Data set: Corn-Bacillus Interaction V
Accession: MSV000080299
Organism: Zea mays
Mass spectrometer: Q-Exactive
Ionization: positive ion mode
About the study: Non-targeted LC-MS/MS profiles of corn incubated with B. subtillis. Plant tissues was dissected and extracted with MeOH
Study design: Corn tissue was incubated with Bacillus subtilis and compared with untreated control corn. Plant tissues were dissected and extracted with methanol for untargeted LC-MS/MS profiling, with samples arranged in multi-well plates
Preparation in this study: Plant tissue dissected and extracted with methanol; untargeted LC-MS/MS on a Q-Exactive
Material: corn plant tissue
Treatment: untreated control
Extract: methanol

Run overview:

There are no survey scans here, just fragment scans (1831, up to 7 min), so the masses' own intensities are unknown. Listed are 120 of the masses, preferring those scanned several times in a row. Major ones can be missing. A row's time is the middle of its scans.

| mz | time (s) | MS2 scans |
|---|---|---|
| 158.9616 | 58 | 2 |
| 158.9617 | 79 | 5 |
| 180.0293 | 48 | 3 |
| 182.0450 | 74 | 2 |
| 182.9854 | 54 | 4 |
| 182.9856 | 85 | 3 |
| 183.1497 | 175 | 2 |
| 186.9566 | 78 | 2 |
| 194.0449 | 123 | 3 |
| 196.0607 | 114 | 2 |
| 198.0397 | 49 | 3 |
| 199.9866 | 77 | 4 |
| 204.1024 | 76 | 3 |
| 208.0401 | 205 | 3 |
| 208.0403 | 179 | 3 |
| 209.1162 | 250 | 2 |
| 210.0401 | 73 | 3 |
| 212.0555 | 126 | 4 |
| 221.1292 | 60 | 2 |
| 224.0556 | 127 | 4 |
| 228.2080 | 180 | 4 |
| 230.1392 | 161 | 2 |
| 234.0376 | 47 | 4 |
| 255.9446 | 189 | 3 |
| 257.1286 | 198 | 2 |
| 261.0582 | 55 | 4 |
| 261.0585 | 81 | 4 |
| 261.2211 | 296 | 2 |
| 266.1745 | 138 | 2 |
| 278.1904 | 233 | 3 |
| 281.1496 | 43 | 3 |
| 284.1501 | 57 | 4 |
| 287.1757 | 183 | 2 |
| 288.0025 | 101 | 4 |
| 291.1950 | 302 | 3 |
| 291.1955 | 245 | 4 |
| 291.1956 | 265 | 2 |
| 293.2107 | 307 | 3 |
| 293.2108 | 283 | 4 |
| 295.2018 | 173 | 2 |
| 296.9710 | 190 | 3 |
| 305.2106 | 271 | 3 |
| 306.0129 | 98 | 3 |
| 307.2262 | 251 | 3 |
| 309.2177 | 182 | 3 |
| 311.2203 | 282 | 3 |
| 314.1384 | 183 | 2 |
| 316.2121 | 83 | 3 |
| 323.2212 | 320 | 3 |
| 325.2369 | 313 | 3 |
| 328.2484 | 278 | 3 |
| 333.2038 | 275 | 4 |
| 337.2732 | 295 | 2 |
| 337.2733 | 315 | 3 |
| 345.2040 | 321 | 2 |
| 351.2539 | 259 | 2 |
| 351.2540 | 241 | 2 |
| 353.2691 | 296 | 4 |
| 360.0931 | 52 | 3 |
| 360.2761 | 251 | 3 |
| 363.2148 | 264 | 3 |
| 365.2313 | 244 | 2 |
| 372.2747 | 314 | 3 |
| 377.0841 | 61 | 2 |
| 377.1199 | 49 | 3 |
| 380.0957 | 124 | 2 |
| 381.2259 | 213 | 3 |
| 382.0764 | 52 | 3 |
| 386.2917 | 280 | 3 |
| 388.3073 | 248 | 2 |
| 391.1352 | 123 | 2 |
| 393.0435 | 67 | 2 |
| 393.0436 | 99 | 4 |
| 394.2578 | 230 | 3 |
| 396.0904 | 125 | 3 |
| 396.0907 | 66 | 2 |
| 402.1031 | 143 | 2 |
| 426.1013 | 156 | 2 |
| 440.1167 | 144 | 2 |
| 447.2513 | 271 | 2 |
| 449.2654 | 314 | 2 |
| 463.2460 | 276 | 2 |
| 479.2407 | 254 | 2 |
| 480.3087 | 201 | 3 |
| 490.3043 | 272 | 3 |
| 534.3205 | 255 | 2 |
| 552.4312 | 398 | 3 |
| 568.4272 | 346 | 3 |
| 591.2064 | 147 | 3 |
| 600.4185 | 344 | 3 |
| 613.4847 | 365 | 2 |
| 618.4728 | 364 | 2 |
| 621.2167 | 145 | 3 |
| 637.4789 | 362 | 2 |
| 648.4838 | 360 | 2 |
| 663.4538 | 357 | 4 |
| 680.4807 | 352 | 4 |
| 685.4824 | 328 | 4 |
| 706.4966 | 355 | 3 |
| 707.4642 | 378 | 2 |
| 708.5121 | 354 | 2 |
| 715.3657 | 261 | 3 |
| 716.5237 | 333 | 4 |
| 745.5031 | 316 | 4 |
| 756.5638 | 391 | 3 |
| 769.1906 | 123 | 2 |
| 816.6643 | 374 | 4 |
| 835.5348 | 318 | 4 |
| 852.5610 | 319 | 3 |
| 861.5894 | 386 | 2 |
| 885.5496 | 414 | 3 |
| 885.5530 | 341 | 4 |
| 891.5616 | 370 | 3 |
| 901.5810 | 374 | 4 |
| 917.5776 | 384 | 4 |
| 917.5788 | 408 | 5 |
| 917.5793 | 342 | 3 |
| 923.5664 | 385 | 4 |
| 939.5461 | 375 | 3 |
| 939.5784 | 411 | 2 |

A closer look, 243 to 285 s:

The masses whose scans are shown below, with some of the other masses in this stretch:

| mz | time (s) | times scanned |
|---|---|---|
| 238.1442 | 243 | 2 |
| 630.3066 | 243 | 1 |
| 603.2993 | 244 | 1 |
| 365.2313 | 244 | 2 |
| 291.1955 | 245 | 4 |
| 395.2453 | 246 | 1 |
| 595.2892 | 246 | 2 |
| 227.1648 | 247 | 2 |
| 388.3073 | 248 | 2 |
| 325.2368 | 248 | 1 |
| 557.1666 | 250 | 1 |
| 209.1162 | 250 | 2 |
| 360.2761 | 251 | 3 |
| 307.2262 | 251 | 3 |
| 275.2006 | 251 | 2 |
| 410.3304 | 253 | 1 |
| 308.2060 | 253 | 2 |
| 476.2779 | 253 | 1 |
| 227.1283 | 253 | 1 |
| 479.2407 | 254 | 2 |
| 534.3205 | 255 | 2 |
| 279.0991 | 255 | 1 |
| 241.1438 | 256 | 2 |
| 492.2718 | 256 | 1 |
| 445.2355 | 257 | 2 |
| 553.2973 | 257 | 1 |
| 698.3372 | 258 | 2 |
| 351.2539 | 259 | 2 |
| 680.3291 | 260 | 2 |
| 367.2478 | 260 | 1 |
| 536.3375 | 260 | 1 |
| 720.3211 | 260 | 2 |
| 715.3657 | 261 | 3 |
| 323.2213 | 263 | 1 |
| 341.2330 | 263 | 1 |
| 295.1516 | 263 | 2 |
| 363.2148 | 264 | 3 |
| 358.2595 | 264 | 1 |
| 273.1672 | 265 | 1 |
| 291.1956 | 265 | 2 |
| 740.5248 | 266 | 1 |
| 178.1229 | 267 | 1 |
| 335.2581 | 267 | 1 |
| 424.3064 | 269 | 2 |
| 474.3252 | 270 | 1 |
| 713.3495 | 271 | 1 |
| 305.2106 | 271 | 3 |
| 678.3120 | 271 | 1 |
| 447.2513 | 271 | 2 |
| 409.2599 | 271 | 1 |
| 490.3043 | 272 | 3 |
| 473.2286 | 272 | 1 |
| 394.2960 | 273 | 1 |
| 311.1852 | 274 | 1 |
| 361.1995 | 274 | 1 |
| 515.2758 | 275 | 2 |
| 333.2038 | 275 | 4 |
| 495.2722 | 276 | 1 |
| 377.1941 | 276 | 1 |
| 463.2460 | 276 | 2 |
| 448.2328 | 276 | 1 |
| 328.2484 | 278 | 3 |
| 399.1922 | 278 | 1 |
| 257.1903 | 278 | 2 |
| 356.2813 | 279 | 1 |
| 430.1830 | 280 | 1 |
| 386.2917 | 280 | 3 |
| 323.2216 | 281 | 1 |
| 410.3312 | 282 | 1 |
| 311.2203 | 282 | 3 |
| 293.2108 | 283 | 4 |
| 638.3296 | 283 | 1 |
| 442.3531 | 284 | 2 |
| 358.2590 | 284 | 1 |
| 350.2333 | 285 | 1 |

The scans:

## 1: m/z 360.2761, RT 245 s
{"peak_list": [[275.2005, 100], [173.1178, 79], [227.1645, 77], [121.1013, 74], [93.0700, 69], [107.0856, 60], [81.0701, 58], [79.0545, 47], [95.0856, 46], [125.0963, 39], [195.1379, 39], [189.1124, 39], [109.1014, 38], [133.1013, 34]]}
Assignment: C19H38NO5+; most likely C19H34O5 as [M+NH4]+. No structure assigned.
Peak assignments: 79.0545 C6H7+ | 81.0701 C6H9+ | 93.0700 C7H9+ | 95.0856 C7H11+ | 107.0856 C8H11+ | 109.1014 C8H13+ | 121.1013 C9H13+ | 125.0963 C8H13O+ | 133.1013 C10H13+ | 173.1178 C9H17O3+ loss of C10H21NO2 | 189.1124 C9H17O4+ loss of C10H21NO | 195.1379 C12H19O2+ | 227.1645 C13H23O3+ loss of C6H15NO2 | 275.2005 C18H27O2+

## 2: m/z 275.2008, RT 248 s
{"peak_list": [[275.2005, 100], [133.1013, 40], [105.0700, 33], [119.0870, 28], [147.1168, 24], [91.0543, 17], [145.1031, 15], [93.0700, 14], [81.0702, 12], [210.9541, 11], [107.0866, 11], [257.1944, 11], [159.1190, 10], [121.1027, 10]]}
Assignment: Ion formula C18H27O2+; adduct and structure open.
Peak assignments: 81.0702 C6H9+ loss of C12H18O2 | 91.0543 C7H7+ loss of C11H20O2 | 93.0700 C7H9+ loss of C11H18O2 | 105.0700 C8H9+ loss of C10H18O2 | 107.0866 C8H11+ loss of C10H16O2 | 133.1013 C10H13+ loss of C8H14O2 | 147.1168 C11H15+ loss of C7H12O2 | 275.2005 precursor

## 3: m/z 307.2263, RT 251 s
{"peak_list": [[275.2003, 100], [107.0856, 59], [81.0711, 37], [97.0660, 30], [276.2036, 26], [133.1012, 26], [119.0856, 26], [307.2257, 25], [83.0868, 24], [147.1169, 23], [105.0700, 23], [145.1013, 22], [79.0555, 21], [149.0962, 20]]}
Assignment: Comes out with scan 1, and the two masses fit one molecule, C19H34O5, as [M+NH4]+ there and [M+H-2H2O]+ here. The ion is then C19H31O3+.
Peak assignments: 79.0555 C6H7+ | 81.0711 C6H9+ | 83.0868 C6H11+ | 97.0660 C6H9O+ | 105.0700 C8H9+ | 107.0856 C8H11+ | 119.0856 C9H11+ loss of C10H20O3 | 133.1012 C10H13+ loss of C9H18O3 | 145.1013 C11H13+ loss of C8H18O3 | 147.1169 C11H15+ loss of C8H16O3 | 149.0962 C10H13O+ loss of C9H18O2 | 275.2003 C18H27O2+ loss of CH4O | 307.2257 precursor

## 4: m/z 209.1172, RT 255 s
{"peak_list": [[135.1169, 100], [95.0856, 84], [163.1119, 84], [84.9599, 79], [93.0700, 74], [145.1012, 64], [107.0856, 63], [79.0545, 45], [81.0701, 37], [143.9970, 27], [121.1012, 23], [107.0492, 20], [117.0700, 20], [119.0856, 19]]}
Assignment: Ion formula C12H17O3+; adduct and structure open.
Peak assignments: 79.0545 C6H7+ loss of C6H10O3 | 81.0701 C6H9+ loss of C6H8O3 | 93.0700 C7H9+ loss of C5H8O3 | 95.0856 C7H11+ loss of C5H6O3 | 107.0492 C7H7O+ loss of C5H10O2 | 107.0856 C8H11+ loss of C4H6O3 | 117.0700 C9H9+ loss of C3H8O3 | 119.0856 C9H11+ loss of C3H6O3 | 121.1012 C9H13+ loss of C3H4O3 | 135.1169 C10H15+ loss of C2H2O3 | 145.1012 C11H13+ loss of CH2O2 + H2O | 163.1119 C11H15O+ loss of CH2O2

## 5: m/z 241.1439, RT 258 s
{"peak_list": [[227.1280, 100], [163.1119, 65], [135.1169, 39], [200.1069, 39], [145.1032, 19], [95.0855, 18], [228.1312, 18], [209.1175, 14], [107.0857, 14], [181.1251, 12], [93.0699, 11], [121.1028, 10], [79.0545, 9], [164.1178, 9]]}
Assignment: C13H21O4+; most likely C13H20O4 as [M+H]+. No structure assigned.
Peak assignments: 79.0545 C6H7+ loss of C7H14O4 | 93.0699 C7H9+ loss of C6H12O4 | 95.0855 C7H11+ loss of C6H10O4 | 107.0857 C8H11+ loss of C5H10O4 | 135.1169 C10H15+ loss of C3H6O4 | 163.1119 C11H15O+ loss of C2H6O3 | 209.1175 C12H17O3+ loss of CH4O | 227.1280 C12H19O4+ loss of CH2

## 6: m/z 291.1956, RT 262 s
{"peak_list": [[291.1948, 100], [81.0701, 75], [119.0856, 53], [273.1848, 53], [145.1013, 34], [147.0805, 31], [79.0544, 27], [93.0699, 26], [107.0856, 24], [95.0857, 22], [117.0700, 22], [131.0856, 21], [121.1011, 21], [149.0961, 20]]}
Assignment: Ion formula C18H27O3+; adduct and structure open.
Peak assignments: 79.0544 C6H7+ | 81.0701 C6H9+ | 93.0699 C7H9+ loss of C11H18O3 | 95.0857 C7H11+ loss of C11H16O3 | 107.0856 C8H11+ loss of C10H16O3 | 117.0700 C9H9+ loss of C9H18O3 | 119.0856 C9H11+ loss of C9H16O3 | 121.1011 C9H13+ loss of C9H14O3 | 131.0856 C10H11+ loss of C8H16O3 | 145.1013 C11H13+ loss of C7H14O3 | 147.0805 C10H11O+ loss of C8H16O2 | 149.0961 C10H13O+ loss of C8H14O2 | 273.1848 C18H25O2+ loss of H2O | 291.1948 precursor

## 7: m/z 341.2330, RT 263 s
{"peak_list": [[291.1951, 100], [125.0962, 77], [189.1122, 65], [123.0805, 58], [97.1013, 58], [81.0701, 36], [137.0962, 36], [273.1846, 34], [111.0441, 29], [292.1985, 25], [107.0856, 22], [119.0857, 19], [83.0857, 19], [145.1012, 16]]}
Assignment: Ion formula C19H33O5+; adduct and structure open.
Peak assignments: 81.0701 C6H9+ | 83.0857 C6H11+ | 97.1013 C7H13+ | 107.0856 C8H11+ | 111.0441 C6H7O2+ | 119.0857 C9H11+ | 123.0805 C8H11O+ | 125.0962 C8H13O+ | 137.0962 C9H13O+ | 145.1012 C11H13+ | 189.1122 C9H17O4+ loss of C10H16O | 273.1846 C18H25O2+ | 291.1951 C18H27O3+

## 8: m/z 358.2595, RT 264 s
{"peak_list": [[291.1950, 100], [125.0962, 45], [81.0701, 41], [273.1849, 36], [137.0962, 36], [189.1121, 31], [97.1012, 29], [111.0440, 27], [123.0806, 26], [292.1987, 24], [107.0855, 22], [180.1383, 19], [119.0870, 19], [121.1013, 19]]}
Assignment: C19H36NO5+; most likely C19H32O5 as [M+NH4]+. No structure assigned.
Peak assignments: 81.0701 C6H9+ | 97.1012 C7H13+ | 107.0855 C8H11+ | 111.0440 C6H7O2+ | 121.1013 C9H13+ | 123.0806 C8H11O+ | 125.0962 C8H13O+ | 137.0962 C9H13O+ | 180.1383 C11H18NO+ loss of C8H18O4 | 189.1121 C9H17O4+ loss of C10H19NO | 273.1849 C18H25O2+ | 291.1950 C18H27O3+

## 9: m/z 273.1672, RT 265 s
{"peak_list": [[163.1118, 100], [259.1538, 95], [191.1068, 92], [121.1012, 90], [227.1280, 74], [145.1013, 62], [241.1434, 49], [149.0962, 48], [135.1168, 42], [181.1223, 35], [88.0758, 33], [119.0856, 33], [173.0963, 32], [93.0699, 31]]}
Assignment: C14H25O5+; most likely C14H24O5 as [M+H]+. No structure assigned.
Peak assignments: 93.0699 C7H9+ loss of C7H16O5 | 119.0856 C9H11+ | 121.1012 C9H13+ loss of C5H12O5 | 135.1168 C10H15+ loss of C4H10O5 | 145.1013 C11H13+ | 149.0962 C10H13O+ | 163.1118 C11H15O+ | 173.0963 C12H13O+ | 181.1223 C11H17O2+ loss of C3H8O3 | 191.1068 C12H15O2+ | 227.1280 C12H19O4+ loss of C2H6O | 241.1434 C13H21O4+ loss of CH4O | 259.1538 C13H23O5+ loss of CH2

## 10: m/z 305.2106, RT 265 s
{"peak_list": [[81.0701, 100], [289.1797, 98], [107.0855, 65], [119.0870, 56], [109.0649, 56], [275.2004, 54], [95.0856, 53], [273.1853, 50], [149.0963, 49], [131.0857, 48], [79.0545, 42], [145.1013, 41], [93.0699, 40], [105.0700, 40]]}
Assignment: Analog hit: FA 18:3;O2 | [M+H-H2O]+ | delta +12.0000 | +C. (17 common, 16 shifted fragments) Ion formula C19H29O3+. The link is tentative.
Peak assignments: 79.0545 C6H7+ | 81.0701 C6H9+ | 93.0699 C7H9+ | 95.0856 C7H11+ | 105.0700 C8H9+ | 107.0855 C8H11+ loss of C11H18O3 | 109.0649 C7H9O+ loss of C12H20O2 | 131.0857 C10H11+ loss of C9H18O3 | 145.1013 C11H13+ loss of C8H16O3 | 149.0963 C10H13O+ loss of C9H16O2 | 275.2004 C18H27O2+ loss of CH2O

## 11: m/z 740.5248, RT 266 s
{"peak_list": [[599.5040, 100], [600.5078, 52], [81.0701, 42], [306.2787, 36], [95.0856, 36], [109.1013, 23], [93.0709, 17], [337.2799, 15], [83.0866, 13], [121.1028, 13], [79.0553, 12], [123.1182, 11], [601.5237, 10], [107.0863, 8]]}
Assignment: Lipid: PE 36:4 (C41H74NO8P, [M+H]+).
Peak assignments: 79.0553 C6H7+ | 81.0701 C6H9+ | 83.0866 C6H11+ | 93.0709 C7H9+ | 95.0856 C7H11+ | 107.0863 C8H11+ | 109.1013 C8H13+ | 306.2787 C20H36NO+ | 599.5040 C39H67O4+ loss of C2H8NO4P | 600.5078 C35H71NO4P+ loss of C6H4O4 | 601.5237 C39H69O4+ loss of C2H6NO4P

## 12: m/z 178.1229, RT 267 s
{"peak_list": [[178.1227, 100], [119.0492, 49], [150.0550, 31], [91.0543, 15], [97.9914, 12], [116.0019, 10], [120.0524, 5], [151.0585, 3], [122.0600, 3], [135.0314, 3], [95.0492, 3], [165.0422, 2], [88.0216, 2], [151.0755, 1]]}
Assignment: Ion formula C11H16NO+; adduct and structure open.
Peak assignments: 91.0543 C7H7+ loss of C4H9NO | 95.0492 C6H7O+ loss of C5H9N | 119.0492 C8H7O+ loss of C3H9N | 122.0600 C7H8NO+ loss of C4H8 | 178.1227 precursor

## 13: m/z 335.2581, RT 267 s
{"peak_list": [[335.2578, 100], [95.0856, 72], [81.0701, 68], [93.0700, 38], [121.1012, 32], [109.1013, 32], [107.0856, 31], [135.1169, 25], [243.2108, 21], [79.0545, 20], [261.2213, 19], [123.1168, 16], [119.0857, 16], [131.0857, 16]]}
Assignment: Ion formula C21H35O3+; adduct and structure open.
Peak assignments: 79.0545 C6H7+ | 81.0701 C6H9+ | 93.0700 C7H9+ | 95.0856 C7H11+ | 107.0856 C8H11+ | 109.1013 C8H13+ | 119.0857 C9H11+ | 121.1012 C9H13+ | 123.1168 C9H15+ | 131.0857 C10H11+ | 135.1169 C10H15+ | 243.2108 C18H27+ loss of C3H8O3 | 261.2213 C18H29O+ loss of C3H6O2 | 335.2578 precursor

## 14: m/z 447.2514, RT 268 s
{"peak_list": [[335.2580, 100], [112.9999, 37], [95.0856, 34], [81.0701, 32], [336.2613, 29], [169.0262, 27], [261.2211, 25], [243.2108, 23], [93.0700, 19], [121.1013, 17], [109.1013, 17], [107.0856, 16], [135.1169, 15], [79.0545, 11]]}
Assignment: C22H40O7P+; most likely C22H39O7P as [M+H]+. No structure assigned.
Ranked candidates for C22H39O7P [M+H]+: CCC=CCC=CCC=CCCCCCCCC(=O)OCC(O)COP(=O)(O)OC (in silico): 11% | CCC=CCC=CCC=CCCCCCCCC(=O)OC(CO)COP(=O)(O)OC (in silico): 4% | not listed: 85%
Peak assignments: 79.0545 C6H7+ | 81.0701 C6H9+ | 93.0700 C7H9+ | 95.0856 C7H11+ | 107.0856 C8H11+ | 109.1013 C8H13+ | 112.9999 CH6O4P+ | 121.1013 C9H13+ | 135.1169 C10H15+ | 169.0262 C4H10O5P+ | 243.2108 C18H27+ | 261.2211 C18H29O+ loss of C4H11O6P | 335.2580 C21H35O3+ loss of CH5O4P

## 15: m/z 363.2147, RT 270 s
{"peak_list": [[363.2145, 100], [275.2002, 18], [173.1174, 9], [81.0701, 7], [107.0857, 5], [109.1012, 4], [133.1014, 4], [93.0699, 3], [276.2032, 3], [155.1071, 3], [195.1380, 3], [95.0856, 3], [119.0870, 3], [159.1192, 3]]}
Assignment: Comes out with scan 8, and the two masses fit one molecule, C19H32O5, as [M+NH4]+ there and [M+Na]+ here. That would make the ion C19H32NaO5+.
Peak assignments: 81.0701 C6H9+ | 93.0699 C7H9+ | 95.0856 C7H11+ | 107.0857 C8H11+ | 109.1012 C8H13+ | 133.1014 C10H13+ | 155.1071 C9H15O2+ | 173.1174 C9H17O3+ loss of C10H15NaO2 | 195.1380 C12H19O2+ loss of C7H13NaO3 | 363.2145 precursor

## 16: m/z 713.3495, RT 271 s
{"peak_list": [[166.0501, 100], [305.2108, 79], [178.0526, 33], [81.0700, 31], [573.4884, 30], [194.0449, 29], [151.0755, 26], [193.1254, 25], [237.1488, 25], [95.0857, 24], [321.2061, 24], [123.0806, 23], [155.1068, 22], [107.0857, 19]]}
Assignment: Small ions: 107.0857 C8H11+, 95.0857 C7H11+, 81.0700 C6H9+.

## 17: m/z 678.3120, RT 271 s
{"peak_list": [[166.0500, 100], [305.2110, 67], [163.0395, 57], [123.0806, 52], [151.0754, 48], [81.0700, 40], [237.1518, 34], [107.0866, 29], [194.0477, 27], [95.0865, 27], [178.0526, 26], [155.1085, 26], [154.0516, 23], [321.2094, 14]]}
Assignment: Best ion formula, uncertain: C34H48NO13+.
Peak assignments: 81.0700 C6H9+ | 95.0865 C7H11+ | 107.0866 C8H11+ | 123.0806 C8H11O+ | 151.0754 C9H11O2+ | 163.0395 C9H7O3+ | 166.0500 C8H8NO3+ | 237.1518 C17H19N+• | 305.2110 C19H29O3+ | 321.2094 C22H27NO+•

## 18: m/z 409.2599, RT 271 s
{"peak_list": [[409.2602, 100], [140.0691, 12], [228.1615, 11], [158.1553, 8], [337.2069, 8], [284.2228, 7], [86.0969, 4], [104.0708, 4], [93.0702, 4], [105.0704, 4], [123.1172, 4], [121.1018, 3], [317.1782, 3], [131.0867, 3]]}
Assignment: Small ions: 158.1553 C9H20NO+, 131.0867 C10H11+, 123.1172 C9H15+, 121.1018 C9H13+, 105.0704 C8H9+, 104.0708 C4H10NO2+, 93.0702 C7H9+, 86.0969 C5H12N+. Commonly read as 86.0969 (leucine or isoleucine immonium), though other structures fit. Tentative formulas, best first: C24H33N4O2+, score 0.32.

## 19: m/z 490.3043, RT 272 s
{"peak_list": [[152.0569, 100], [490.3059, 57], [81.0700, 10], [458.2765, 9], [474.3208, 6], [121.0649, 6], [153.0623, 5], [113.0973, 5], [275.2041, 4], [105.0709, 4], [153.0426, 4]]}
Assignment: [M+H]+ of C25H39N5O5; a weak lead is C=C1C(COC(=O)OCCCCCCCCCCCC)C(O)CC1n1cnc2c(=O)[nH]c(N)nc21 or something close to it. This scan alone may not settle the call.
Peak assignments: 81.0700 C6H9+ | 113.0973 C7H13O+ | 121.0649 C8H9O+ | 152.0569 C5H6N5O+ | 458.2765 C24H36N5O4+ loss of CH4O | 490.3059 precursor

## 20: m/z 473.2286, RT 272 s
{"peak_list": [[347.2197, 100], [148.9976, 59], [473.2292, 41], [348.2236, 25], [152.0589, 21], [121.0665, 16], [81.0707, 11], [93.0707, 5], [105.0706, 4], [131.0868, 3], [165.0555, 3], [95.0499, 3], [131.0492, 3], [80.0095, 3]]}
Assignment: Best ion formula, uncertain: C21H39NaO8P+.
Ranked candidates for C21H39O8P [M+Na]+: CCC=CCCCCCCCC(=O)OC(COC(=O)CCC)COP(=O)(O)OCC: 10% | not listed: 90%
Peak assignments: 81.0707 C6H9+ | 93.0707 C7H9+ | 105.0706 C8H9+ | 148.9976 C2H7NaO4P+ | 347.2197 C19H32NaO4+ loss of C2H7O4P | 473.2292 precursor

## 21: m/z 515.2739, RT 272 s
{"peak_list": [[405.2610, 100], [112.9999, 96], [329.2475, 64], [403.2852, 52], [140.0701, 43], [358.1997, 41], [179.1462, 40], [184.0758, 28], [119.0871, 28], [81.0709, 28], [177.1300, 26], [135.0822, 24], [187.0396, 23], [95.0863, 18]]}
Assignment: Small ions: 95.0863 C7H11+, 81.0709 C6H9+.

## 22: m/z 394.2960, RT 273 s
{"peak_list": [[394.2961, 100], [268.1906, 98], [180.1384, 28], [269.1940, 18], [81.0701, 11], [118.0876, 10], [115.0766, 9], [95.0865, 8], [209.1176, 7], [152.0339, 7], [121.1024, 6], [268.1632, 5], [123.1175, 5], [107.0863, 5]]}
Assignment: Best ion formula, uncertain: C23H40NO4+. This scan alone may not settle the call.
Peak assignments: 81.0701 C6H9+ | 95.0865 C7H11+ | 107.0863 C8H11+ | 115.0766 C6H11O2+ | 121.1024 C9H13+ | 123.1175 C9H15+ | 152.0339 C7H6NO3+ | 180.1384 C11H18NO+ | 209.1176 C12H17O3+ loss of C11H23NO | 268.1906 C15H26NO3+ loss of C8H14O | 394.2961 precursor

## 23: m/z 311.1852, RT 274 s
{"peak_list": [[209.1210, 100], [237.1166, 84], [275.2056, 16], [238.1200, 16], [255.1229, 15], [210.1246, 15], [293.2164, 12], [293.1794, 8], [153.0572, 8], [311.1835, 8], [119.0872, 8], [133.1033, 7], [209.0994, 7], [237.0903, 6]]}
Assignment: Best ion formula, uncertain: C17H27O5+. This scan alone may not settle the call. Some main peaks are unassigned, so the spectrum may be mixed.

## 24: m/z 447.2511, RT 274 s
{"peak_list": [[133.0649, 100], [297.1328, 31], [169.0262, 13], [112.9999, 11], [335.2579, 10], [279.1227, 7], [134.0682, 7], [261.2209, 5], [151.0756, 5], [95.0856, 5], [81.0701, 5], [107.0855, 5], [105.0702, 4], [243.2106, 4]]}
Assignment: Best ion formula, uncertain: C22H40O7P+.
Ranked candidates for C22H39O7P [M+H]+: CCC=CCC=CCC=CCCCCCCCC(=O)OCC(O)COP(=O)(O)OC (in silico): 17% | not listed: 83%
Peak assignments: 81.0701 C6H9+ | 95.0856 C7H11+ | 107.0855 C8H11+ | 112.9999 CH6O4P+ | 133.0649 C9H9O+ | 151.0756 C9H11O2+ | 169.0262 C4H10O5P+ | 261.2209 C18H29O+ loss of C4H11O6P | 335.2579 C21H35O3+ loss of CH5O4P

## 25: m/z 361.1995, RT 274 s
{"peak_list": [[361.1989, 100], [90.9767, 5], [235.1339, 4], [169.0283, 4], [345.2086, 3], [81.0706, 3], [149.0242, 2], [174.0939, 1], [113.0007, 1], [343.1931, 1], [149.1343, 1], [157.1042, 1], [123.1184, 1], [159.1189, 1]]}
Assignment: Ion formula C19H30NaO5+; adduct and structure open. Another ion of the same compound would help confirm this.

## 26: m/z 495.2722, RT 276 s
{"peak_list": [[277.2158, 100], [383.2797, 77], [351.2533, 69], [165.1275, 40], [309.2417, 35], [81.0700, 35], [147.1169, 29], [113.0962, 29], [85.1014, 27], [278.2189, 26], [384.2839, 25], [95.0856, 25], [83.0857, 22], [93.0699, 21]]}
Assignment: Small ions: 147.1169 C11H15+, 95.0856 C7H11+, 93.0699 C7H9+, 85.1014 C6H13+, 83.0857 C6H11+, 81.0700 C6H9+.

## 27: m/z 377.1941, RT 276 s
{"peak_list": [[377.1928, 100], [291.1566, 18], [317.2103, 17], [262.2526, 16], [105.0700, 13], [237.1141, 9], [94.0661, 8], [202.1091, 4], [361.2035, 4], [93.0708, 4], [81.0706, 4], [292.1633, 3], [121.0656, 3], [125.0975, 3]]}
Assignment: Best ion formula, uncertain: C19H30NaO6+. This scan alone may not settle the call.
Peak assignments: 81.0706 C6H9+ | 93.0708 C7H9+ | 105.0700 C8H9+ | 121.0656 C8H9O+ | 237.1141 C13H17O4+ loss of C6H13NaO2 | 291.1566 C15H24NaO4+ loss of C4H6O2 | 377.1928 precursor

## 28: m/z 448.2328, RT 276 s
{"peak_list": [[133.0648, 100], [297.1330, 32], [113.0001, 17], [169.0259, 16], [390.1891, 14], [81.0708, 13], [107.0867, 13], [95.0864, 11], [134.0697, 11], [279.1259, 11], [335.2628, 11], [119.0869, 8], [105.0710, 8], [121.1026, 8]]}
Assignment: C24H34NO7+; most likely C24H30O7 as [M+NH4]+. No structure assigned. This scan alone may not settle the call.
Peak assignments: 81.0708 C6H9+ | 95.0864 C7H11+ | 105.0710 C8H9+ | 107.0867 C8H11+ | 133.0648 C9H9O+ | 297.1330 C15H21O6+ loss of C9H13NO | 390.1891 C21H28NO6+ loss of C3H6O

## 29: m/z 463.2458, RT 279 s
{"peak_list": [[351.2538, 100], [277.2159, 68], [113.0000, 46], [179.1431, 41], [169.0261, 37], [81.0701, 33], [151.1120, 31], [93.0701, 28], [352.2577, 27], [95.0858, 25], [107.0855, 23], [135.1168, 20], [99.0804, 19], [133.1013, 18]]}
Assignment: Small ions: 135.1168 C10H15+, 133.1013 C10H13+, 107.0855 C8H11+, 95.0858 C7H11+, 93.0701 C7H9+, 81.0701 C6H9+. Tentative formulas, best first: C27H36NaO5+, score 0.08.

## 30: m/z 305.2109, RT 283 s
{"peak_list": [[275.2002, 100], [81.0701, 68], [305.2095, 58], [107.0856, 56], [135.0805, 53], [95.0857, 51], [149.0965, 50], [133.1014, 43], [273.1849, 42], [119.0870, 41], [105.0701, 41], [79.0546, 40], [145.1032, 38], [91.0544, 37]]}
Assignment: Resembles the [M+H-2H2O]+ spectrum of FA 18:2;O3 (m/z 293.2111); the precursor differs by +C. 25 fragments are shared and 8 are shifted. Ion formula C19H29O3+. The formula is firmer than the structure.
Peak assignments: 79.0546 C6H7+ | 81.0701 C6H9+ | 91.0544 C7H7+ | 95.0857 C7H11+ | 105.0701 C8H9+ | 107.0856 C8H11+ loss of C11H18O3 | 133.1014 C10H13+ loss of C9H16O3 | 135.0805 C9H11O+ loss of C10H18O2 | 149.0965 C10H13O+ loss of C9H16O2 | 275.2002 C18H27O2+ loss of CH2O | 305.2095 precursor

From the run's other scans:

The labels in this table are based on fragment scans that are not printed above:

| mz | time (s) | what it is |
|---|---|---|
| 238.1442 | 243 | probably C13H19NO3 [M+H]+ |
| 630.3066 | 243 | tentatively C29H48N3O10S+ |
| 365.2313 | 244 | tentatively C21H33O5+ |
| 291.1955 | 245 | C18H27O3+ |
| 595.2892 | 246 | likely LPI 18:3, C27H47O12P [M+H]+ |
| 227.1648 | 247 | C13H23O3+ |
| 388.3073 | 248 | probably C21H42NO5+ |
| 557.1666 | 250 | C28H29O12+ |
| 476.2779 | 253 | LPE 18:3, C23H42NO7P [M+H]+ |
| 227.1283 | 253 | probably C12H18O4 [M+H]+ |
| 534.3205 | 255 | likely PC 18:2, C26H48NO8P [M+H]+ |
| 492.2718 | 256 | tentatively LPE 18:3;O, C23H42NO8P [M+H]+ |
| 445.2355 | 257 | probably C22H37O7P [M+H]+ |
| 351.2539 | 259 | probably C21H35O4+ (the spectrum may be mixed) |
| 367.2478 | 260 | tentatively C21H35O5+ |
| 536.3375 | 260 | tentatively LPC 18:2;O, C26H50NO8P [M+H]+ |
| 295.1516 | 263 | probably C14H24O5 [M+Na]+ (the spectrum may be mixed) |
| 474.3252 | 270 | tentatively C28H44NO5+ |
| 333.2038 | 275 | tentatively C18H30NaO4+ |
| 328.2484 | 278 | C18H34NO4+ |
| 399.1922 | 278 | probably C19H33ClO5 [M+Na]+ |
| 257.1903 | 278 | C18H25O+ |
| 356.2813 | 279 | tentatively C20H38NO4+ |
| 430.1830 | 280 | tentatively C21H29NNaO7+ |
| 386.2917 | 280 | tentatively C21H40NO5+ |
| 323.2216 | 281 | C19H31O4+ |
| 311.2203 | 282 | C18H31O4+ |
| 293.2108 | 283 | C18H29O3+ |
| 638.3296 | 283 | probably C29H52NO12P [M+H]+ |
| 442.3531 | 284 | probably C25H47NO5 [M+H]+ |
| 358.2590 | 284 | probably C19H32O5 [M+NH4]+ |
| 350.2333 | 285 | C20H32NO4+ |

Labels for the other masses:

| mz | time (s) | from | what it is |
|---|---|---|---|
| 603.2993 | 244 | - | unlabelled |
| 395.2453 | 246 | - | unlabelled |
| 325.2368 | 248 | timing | probably [M+H-H2O]+ of the molecule that gives 360.2761 (C19H34O5) |
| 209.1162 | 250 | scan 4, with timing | probably [M+H-H2O]+ of the molecule that gives 227.1283 (C12H18O4) |
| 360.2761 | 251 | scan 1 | probably C19H34O5 [M+NH4]+ |
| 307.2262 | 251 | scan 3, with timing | probably [M+H-2H2O]+ of the molecule that gives 360.2761 (C19H34O5) |
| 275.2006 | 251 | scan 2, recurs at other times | C18H27O2+ (perhaps background, or a peak's tail) |
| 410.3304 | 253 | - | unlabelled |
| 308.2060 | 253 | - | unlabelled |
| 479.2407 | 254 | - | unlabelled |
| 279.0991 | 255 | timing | probably [M+K]+ of the molecule that gives 241.1438 (C13H20O4) |
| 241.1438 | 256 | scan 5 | probably C13H20O4 [M+H]+ |
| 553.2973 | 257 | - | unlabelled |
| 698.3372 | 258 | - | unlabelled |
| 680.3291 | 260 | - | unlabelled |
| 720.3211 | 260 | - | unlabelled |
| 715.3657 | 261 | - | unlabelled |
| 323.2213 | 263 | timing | probably [M+H-H2O]+ of the molecule that gives 358.2595 (C19H32O5) |
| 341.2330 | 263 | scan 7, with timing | probably [M+H]+ of the molecule that gives 358.2595 (C19H32O5) |
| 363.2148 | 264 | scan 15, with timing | probably [M+Na]+ of the molecule that gives 358.2595 (C19H32O5) |
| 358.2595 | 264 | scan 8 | probably C19H32O5 [M+NH4]+ |
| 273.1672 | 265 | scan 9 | probably C14H24O5 [M+H]+ |
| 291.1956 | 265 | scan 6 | C18H27O3+ |
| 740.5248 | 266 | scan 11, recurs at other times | PE 36:4, C41H74NO8P [M+H]+ (perhaps background, or a peak's tail) |
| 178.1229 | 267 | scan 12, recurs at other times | C11H16NO+ (perhaps background, or a peak's tail) |
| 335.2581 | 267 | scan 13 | C21H35O3+ |
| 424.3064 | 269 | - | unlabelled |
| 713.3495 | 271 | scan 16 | unlabelled |
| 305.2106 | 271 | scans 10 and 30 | C19H29O3+ |
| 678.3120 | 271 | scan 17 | tentatively C34H48NO13+ |
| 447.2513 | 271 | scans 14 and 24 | probably C22H39O7P [M+H]+ |
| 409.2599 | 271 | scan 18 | unlabelled |
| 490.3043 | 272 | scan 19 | tentatively C=C1C(COC(=O)OCCCCCCCCCCCC)C(O)CC1n1cnc2c(=O)[nH]c(N)nc21 or an isomer, C25H39N5O5 [M+H]+ |
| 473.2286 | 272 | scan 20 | tentatively C21H39NaO8P+ |
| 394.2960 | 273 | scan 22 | tentatively C23H40NO4+ |
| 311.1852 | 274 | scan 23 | tentatively C17H27O5+ (the spectrum may be mixed) |
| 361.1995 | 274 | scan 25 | probably C19H30NaO5+ |
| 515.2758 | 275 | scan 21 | unlabelled |
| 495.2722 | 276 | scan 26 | unlabelled |
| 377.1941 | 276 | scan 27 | tentatively C19H30NaO6+ |
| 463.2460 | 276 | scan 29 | unlabelled |
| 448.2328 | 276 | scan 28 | probably C24H30O7 [M+NH4]+ |
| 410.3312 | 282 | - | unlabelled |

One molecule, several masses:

- At 251 s, 3 masses probably come from one molecule, C19H34O5: 360.2761 [M+NH4]+, 325.2368 [M+H-H2O]+ and 307.2262 [M+H-2H2O]+.
- At 253 s, 2 masses probably come from one molecule, C12H18O4: 227.1283 [M+H]+ and 209.1162 [M+H-H2O]+.
- At 256 s, 2 masses probably come from one molecule, C13H20O4: 241.1438 [M+H]+ and 279.0991 [M+K]+.
- At 264 s, 4 masses probably come from one molecule, C19H32O5: 358.2595 [M+NH4]+, 341.2330 [M+H]+, 363.2148 [M+Na]+ and 323.2213 [M+H-H2O]+.